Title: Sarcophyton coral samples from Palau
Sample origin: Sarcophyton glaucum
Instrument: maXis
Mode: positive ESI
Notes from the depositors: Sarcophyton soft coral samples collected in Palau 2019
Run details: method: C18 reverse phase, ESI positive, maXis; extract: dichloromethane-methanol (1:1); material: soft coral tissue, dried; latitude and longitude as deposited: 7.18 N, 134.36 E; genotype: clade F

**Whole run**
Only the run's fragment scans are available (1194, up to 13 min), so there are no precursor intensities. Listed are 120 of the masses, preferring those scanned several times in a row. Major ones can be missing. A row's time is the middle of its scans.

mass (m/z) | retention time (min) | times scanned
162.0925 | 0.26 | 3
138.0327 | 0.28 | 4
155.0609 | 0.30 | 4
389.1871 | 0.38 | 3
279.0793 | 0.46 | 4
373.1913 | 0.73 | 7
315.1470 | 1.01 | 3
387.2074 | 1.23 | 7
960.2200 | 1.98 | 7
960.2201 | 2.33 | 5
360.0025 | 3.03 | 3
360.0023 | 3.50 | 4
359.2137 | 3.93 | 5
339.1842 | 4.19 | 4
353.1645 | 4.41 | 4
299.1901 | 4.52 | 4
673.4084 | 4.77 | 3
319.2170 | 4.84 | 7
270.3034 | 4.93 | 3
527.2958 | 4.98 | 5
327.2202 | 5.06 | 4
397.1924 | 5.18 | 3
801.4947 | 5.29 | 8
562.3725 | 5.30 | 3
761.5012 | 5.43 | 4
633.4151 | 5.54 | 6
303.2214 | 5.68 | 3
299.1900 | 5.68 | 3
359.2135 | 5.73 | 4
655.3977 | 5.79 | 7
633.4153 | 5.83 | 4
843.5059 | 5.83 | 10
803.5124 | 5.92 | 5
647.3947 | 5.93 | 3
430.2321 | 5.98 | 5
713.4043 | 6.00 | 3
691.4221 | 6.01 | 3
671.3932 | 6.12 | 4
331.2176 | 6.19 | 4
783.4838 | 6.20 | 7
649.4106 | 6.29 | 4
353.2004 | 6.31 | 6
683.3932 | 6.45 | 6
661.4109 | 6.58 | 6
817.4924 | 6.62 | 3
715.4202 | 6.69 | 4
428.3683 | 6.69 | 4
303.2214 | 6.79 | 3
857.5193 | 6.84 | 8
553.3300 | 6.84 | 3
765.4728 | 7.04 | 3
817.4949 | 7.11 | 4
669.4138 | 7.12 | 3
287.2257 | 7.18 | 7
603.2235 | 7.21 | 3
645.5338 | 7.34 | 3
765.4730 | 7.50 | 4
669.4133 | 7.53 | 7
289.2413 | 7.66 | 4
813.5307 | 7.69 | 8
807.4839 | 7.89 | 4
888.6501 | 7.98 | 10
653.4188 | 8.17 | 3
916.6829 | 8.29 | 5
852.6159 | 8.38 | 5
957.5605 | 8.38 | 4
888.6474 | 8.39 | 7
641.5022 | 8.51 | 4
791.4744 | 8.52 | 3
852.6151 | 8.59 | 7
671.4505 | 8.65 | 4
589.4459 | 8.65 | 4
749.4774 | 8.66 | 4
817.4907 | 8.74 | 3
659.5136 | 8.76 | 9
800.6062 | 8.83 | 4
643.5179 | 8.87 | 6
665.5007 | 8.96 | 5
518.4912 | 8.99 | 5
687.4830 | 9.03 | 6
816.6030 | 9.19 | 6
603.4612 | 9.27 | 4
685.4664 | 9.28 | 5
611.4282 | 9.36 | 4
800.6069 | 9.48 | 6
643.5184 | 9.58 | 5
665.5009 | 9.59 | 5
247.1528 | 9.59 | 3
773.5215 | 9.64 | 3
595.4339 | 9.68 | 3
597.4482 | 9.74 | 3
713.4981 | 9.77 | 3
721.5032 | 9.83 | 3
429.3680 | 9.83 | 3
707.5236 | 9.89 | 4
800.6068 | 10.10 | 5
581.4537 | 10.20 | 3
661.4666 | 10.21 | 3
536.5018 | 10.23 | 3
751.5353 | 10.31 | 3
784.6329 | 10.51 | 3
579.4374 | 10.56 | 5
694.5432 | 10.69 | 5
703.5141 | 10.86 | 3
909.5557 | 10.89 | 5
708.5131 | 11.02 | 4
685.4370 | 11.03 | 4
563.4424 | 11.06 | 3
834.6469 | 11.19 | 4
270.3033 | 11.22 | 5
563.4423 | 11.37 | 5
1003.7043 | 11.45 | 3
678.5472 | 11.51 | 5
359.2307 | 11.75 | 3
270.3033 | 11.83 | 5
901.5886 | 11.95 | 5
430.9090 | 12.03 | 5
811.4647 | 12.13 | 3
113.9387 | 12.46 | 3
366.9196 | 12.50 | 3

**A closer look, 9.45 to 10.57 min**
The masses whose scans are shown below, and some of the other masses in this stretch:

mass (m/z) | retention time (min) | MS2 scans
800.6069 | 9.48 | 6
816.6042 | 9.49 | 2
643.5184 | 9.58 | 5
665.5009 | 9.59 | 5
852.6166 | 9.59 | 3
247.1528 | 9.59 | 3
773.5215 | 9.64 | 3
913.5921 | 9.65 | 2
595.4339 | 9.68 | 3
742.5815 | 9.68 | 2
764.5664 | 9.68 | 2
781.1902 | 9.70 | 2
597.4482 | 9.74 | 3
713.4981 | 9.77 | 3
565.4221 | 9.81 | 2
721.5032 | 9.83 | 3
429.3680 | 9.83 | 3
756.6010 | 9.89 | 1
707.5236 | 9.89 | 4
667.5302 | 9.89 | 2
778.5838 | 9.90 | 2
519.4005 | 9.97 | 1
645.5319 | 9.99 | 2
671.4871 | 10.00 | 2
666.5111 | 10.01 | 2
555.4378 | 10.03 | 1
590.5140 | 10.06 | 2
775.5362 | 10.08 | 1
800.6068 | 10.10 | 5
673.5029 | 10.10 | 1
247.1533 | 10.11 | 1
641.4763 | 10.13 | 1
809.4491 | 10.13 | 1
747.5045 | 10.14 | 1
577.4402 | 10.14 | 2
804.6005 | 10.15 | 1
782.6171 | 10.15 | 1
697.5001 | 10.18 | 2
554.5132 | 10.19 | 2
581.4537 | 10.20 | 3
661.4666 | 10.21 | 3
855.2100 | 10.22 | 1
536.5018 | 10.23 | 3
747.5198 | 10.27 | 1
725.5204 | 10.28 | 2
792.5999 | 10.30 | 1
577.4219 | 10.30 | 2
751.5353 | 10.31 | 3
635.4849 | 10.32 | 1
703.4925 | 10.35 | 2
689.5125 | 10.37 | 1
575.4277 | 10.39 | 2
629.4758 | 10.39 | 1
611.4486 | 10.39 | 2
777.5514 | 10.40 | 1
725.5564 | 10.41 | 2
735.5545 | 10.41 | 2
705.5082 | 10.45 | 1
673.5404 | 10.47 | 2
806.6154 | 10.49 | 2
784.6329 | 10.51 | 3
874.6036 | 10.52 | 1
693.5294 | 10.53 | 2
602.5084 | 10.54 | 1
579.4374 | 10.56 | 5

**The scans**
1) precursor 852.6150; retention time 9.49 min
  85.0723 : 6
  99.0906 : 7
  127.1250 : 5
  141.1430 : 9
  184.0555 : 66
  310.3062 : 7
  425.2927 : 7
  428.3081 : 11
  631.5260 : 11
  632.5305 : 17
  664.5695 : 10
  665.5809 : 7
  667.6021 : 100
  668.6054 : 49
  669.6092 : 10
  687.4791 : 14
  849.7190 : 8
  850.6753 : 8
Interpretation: Ion formula probably C48H87NO9P+.

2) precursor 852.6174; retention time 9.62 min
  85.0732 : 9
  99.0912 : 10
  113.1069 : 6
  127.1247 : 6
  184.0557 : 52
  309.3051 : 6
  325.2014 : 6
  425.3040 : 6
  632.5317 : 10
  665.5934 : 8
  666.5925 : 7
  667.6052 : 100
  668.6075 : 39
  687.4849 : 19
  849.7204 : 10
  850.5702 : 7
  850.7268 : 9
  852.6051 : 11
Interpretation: By mass alone: 113.1069 C6H13N2+, 99.0912 C5H11N2+. Formula: undetermined. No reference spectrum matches.

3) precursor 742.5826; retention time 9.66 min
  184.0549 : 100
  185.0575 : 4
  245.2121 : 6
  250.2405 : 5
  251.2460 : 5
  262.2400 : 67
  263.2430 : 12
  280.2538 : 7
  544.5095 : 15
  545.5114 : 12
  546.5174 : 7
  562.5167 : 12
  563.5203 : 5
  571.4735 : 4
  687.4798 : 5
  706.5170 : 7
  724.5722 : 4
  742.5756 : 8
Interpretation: Ion formula probably C42H80NO9+. A better scan would help confirm this. Much of the strong signal is not assigned to this ion.

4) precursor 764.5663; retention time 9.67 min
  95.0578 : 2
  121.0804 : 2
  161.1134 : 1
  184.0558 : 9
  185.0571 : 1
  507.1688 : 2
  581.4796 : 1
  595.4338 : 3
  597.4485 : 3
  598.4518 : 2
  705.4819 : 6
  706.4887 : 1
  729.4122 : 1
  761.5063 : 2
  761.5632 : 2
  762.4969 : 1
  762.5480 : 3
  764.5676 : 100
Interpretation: Ion formula C42H79NNaO9+; adduct and structure open. Another ion of the same compound would help confirm this.

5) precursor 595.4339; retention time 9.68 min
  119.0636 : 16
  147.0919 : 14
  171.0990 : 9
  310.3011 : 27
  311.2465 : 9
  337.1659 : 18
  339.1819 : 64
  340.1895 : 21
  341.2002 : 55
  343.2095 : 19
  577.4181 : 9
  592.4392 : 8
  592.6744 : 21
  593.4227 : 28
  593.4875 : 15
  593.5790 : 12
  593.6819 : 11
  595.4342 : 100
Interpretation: By mass alone: 147.0919 C9H11N2+. Formula: undetermined. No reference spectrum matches.

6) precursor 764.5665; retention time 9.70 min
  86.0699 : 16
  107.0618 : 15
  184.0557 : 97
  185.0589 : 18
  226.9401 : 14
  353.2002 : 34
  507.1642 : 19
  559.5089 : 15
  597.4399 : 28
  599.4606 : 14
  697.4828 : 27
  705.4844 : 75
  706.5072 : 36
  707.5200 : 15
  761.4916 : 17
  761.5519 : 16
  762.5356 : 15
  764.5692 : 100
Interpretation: Ion formula C42H79NNaO9+; adduct and structure open. Another ion of the same compound would help confirm this.

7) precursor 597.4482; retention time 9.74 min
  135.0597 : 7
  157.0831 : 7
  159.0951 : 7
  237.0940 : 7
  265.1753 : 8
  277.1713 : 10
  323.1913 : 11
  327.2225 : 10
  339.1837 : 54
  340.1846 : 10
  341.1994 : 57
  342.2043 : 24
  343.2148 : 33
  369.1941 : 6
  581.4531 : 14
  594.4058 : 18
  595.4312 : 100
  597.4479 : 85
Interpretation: Formula: undetermined. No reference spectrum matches.

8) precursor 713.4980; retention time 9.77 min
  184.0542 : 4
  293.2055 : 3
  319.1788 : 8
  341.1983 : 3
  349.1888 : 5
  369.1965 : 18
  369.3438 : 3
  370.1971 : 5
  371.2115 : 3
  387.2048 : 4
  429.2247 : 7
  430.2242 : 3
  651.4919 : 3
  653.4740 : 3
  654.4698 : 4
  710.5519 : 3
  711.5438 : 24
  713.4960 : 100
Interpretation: Mass differences fit C2H4O2 to 653.4740. Formula: undetermined. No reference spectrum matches.

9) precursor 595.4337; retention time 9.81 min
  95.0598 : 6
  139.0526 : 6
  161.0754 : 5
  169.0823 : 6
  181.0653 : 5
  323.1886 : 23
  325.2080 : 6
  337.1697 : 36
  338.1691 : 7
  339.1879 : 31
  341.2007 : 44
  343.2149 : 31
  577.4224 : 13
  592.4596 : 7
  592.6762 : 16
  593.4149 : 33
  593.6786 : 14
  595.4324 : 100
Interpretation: Mass differences fit H2O to 577.4224. By mass alone: 95.0598 C5H7N2+. Formula: undetermined. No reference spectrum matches.

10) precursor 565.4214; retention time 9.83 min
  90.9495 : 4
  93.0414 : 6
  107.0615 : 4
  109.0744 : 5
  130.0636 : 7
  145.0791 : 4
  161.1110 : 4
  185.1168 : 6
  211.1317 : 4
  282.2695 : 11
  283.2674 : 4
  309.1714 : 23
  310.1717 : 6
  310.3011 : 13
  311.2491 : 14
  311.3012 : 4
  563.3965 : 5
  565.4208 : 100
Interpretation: Formula: undetermined. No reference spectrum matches.

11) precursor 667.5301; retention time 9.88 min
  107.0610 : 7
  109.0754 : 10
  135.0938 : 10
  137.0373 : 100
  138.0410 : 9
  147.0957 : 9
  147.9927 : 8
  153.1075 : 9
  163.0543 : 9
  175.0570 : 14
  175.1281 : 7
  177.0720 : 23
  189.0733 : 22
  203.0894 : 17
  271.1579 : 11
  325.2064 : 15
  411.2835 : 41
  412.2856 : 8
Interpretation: By mass alone: 109.0754 C6H9N2+, 107.0610 C6H7N2+. Formula: undetermined. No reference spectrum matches.

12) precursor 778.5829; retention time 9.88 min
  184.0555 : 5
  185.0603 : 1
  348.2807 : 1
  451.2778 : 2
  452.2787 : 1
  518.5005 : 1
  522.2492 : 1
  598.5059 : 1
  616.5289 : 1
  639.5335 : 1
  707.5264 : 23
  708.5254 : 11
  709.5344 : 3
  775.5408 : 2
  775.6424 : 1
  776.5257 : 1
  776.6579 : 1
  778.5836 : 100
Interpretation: Ion formula probably C43H81NNaO9+. Another ion of the same compound would help confirm this.

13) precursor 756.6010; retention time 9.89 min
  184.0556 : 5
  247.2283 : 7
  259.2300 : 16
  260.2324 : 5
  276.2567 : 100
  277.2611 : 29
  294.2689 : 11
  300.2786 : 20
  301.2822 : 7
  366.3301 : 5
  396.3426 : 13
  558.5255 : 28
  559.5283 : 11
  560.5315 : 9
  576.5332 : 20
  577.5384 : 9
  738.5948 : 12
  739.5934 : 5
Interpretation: Ion formula probably C43H82NO9+. A better scan would help confirm this. Much of the strong signal is not assigned to this ion.

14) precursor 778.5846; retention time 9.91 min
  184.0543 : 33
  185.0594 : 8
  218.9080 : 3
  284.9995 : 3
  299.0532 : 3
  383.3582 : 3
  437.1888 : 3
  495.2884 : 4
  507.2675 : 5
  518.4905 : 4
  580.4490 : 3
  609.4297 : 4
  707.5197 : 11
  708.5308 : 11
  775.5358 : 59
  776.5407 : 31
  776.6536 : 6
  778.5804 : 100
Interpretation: Ion formula probably C43H81NNaO9+. Another ion of the same compound would help confirm this.

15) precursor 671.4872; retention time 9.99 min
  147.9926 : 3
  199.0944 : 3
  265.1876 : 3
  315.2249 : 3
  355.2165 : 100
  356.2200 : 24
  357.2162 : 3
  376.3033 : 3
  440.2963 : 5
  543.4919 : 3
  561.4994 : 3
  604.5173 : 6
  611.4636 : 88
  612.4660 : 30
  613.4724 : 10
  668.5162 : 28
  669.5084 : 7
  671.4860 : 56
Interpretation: Ion formula probably C39H68NaO7+.

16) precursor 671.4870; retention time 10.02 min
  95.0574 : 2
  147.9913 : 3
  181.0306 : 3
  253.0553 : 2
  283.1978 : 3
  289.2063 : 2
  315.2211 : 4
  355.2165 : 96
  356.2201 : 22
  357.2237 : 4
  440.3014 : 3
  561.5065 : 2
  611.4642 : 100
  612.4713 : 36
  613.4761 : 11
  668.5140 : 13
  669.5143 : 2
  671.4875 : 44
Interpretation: [M+Na]+ of C39H68O7; a weak lead is Uvaricin, CCCCCCCCCCC(OC(C)=O)C1CCC(C2CCC(C(O)CCCCCCCCCCCCC3=CC(C)OC3=O)O2)O1 or something close to it.

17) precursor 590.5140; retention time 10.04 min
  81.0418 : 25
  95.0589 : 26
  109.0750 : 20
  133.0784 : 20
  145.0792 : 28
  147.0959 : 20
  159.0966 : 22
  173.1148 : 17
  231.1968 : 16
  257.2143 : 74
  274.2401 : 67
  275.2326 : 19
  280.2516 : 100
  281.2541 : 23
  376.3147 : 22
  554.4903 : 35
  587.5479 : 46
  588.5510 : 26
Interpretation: Mass differences fit 2 H2O to 554.4903. Formula: undetermined. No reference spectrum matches.

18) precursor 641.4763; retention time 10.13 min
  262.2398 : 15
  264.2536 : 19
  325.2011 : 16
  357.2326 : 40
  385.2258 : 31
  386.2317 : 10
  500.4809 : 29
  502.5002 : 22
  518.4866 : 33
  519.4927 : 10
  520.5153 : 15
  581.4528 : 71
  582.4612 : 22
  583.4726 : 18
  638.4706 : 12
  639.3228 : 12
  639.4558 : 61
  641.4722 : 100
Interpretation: Ion formula probably C38H66NaO6+.

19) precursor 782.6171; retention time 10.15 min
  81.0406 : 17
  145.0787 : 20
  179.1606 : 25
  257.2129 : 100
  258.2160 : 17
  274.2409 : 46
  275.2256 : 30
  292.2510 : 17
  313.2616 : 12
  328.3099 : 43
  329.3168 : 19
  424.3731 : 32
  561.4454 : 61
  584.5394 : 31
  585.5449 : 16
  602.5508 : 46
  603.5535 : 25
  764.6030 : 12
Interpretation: Mass differences fit H2O to 764.6030, C6H12O6 to 602.5508. Formula: undetermined. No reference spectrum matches.

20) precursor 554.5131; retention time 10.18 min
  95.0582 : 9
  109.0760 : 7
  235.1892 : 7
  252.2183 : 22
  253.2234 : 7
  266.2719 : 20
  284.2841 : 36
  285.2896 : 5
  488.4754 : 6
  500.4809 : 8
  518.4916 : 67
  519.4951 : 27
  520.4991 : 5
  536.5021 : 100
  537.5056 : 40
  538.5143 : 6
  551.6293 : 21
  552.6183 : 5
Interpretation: Mass differences fit H2O to 536.5021, 2 H2O to 518.4916. By mass alone: 109.0760 C6H9N2+. Formula: undetermined. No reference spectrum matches.

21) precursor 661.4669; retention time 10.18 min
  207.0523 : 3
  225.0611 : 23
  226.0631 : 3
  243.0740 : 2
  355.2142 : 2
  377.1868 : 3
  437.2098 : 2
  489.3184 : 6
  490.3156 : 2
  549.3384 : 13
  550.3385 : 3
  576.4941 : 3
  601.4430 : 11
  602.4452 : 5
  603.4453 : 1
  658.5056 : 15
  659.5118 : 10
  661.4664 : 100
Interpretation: Ion formula probably C37H66NaO8+.
Fragment ions:
225.0611: C7H13O8+
489.3184: C27H46NaO6+ (C10H20O2 lost)
549.3384: C29H50NaO8+ (C8H16 lost)
601.4430: C35H62NaO6+ (C2H4O2 lost)
661.4664: C37H66NaO8+ (precursor)

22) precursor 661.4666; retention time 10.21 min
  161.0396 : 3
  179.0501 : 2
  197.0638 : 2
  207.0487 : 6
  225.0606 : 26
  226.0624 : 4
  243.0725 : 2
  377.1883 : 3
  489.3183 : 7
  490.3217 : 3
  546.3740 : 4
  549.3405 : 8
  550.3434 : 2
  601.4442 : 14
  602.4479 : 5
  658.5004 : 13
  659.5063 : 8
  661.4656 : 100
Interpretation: Ion formula probably C37H66NaO8+.
Fragment ions:
179.0501: C13H7O+
225.0606: C7H13O8+
489.3183: C27H46NaO6+ (C10H20O2 lost)
549.3405: C29H50NaO8+ (C8H16 lost)
601.4442: C35H62NaO6+ (C2H4O2 lost)
661.4656: C37H66NaO8+ (precursor)

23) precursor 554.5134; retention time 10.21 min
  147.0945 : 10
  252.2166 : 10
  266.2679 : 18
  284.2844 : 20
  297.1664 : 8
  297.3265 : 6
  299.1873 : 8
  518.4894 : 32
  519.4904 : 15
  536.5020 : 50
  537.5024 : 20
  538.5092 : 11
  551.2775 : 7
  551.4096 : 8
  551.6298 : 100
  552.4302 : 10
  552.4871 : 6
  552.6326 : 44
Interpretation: Mass differences fit H2O to 536.5020. Formula: undetermined. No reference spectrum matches.

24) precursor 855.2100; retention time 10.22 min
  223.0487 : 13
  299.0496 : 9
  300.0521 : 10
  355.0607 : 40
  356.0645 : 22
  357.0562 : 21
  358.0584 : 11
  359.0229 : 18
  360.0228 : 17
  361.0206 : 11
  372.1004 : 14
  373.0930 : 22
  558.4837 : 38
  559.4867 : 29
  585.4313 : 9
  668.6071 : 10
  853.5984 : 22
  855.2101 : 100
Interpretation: Ion formula probably C42H40NaO18+. A better scan would help confirm this.

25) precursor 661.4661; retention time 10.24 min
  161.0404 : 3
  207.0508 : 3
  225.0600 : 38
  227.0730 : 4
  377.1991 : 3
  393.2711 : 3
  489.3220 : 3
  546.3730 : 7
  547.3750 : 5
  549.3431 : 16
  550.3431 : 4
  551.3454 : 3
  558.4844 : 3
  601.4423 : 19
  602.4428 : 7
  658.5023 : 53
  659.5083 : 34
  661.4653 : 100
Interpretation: Ion formula probably C37H66NaO8+.

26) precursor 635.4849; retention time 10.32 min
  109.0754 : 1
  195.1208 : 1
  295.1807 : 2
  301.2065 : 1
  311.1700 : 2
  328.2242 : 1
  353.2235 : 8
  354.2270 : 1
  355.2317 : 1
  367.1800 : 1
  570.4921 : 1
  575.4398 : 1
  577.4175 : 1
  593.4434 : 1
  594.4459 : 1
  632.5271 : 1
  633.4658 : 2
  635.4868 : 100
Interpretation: By mass alone: 109.0754 C6H9N2+. Formula: undetermined. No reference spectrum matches.

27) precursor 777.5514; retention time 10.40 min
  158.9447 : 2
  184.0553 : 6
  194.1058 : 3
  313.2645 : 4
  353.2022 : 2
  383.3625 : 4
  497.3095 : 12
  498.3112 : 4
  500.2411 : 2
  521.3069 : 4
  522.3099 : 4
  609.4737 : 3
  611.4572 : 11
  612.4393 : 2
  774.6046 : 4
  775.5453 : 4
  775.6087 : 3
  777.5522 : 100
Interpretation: Formula: undetermined. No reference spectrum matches.

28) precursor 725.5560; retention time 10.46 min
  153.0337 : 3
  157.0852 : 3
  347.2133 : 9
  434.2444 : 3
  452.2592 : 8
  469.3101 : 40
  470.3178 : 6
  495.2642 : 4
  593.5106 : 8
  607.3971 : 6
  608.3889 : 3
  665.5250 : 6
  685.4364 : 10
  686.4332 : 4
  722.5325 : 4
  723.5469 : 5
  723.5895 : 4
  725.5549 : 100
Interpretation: Mass differences fit C5H8O4 to 593.5106. Formula: undetermined. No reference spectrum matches.

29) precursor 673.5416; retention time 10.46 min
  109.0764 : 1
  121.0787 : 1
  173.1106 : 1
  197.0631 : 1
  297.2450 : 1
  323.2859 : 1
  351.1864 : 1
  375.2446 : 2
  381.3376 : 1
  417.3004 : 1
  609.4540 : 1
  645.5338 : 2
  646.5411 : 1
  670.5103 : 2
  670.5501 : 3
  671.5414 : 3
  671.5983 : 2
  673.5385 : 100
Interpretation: Ion formula probably C42H73O6+. A better scan would help confirm this.

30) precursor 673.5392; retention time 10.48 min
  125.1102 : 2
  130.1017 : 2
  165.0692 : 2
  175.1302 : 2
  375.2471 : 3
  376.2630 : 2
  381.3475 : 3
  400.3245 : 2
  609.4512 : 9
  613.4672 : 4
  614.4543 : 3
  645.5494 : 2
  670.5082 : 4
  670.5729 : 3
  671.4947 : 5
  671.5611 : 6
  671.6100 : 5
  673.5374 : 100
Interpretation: Ion formula probably C42H73O6+. A better scan would help confirm this.

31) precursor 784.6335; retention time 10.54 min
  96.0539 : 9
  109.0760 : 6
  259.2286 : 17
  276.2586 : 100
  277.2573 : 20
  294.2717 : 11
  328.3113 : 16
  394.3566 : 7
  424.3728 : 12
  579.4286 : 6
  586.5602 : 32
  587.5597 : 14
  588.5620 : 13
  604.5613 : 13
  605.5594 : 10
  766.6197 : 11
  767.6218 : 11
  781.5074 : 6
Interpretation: Mass differences fit H2O to 766.6197. By mass alone: 109.0760 C6H9N2+. Formula: undetermined. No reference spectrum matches.

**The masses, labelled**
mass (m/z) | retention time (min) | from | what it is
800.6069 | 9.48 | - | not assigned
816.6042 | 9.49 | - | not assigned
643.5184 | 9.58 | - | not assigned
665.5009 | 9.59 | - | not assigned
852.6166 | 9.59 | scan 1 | tentatively C48H87NO9P+
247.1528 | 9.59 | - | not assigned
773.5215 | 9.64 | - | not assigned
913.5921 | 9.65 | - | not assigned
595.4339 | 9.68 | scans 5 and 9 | not assigned
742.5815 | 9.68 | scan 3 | tentatively C42H80NO9+ (the spectrum may be mixed)
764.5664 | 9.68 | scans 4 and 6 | probably C42H79NNaO9+
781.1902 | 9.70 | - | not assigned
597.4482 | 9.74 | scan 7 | not assigned
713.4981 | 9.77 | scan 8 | not assigned
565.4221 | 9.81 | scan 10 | not assigned
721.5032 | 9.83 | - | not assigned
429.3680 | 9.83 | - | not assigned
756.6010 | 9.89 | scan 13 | tentatively C43H82NO9+ (the spectrum may be mixed)
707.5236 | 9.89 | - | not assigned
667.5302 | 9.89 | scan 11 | not assigned
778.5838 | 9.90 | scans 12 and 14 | tentatively C43H81NNaO9+
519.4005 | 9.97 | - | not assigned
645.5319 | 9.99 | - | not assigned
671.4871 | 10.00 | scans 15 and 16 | tentatively Uvaricin or an isomer, C39H68O7 [M+Na]+
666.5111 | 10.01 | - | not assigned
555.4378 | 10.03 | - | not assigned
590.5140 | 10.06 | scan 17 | not assigned
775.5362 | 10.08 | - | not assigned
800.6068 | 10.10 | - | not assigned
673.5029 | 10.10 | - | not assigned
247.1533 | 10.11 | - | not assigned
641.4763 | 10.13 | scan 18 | tentatively C38H66NaO6+
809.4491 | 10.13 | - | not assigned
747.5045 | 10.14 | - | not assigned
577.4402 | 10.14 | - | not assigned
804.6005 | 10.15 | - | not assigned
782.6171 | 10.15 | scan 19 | not assigned
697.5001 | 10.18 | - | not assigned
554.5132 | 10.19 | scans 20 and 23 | not assigned
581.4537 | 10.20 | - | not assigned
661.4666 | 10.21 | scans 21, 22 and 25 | tentatively C37H66NaO8+
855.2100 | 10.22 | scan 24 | tentatively C42H40NaO18+
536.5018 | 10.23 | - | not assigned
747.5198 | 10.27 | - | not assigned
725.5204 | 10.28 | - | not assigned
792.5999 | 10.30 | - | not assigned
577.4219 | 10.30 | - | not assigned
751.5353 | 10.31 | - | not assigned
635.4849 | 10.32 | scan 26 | not assigned
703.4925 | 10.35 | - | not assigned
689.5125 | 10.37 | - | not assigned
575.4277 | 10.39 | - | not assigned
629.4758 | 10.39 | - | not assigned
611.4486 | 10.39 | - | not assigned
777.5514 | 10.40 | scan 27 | not assigned
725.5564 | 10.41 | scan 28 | not assigned
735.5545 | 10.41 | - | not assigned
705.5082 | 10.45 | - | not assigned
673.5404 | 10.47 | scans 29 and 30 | tentatively C42H73O6+
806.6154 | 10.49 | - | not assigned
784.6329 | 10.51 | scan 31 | not assigned
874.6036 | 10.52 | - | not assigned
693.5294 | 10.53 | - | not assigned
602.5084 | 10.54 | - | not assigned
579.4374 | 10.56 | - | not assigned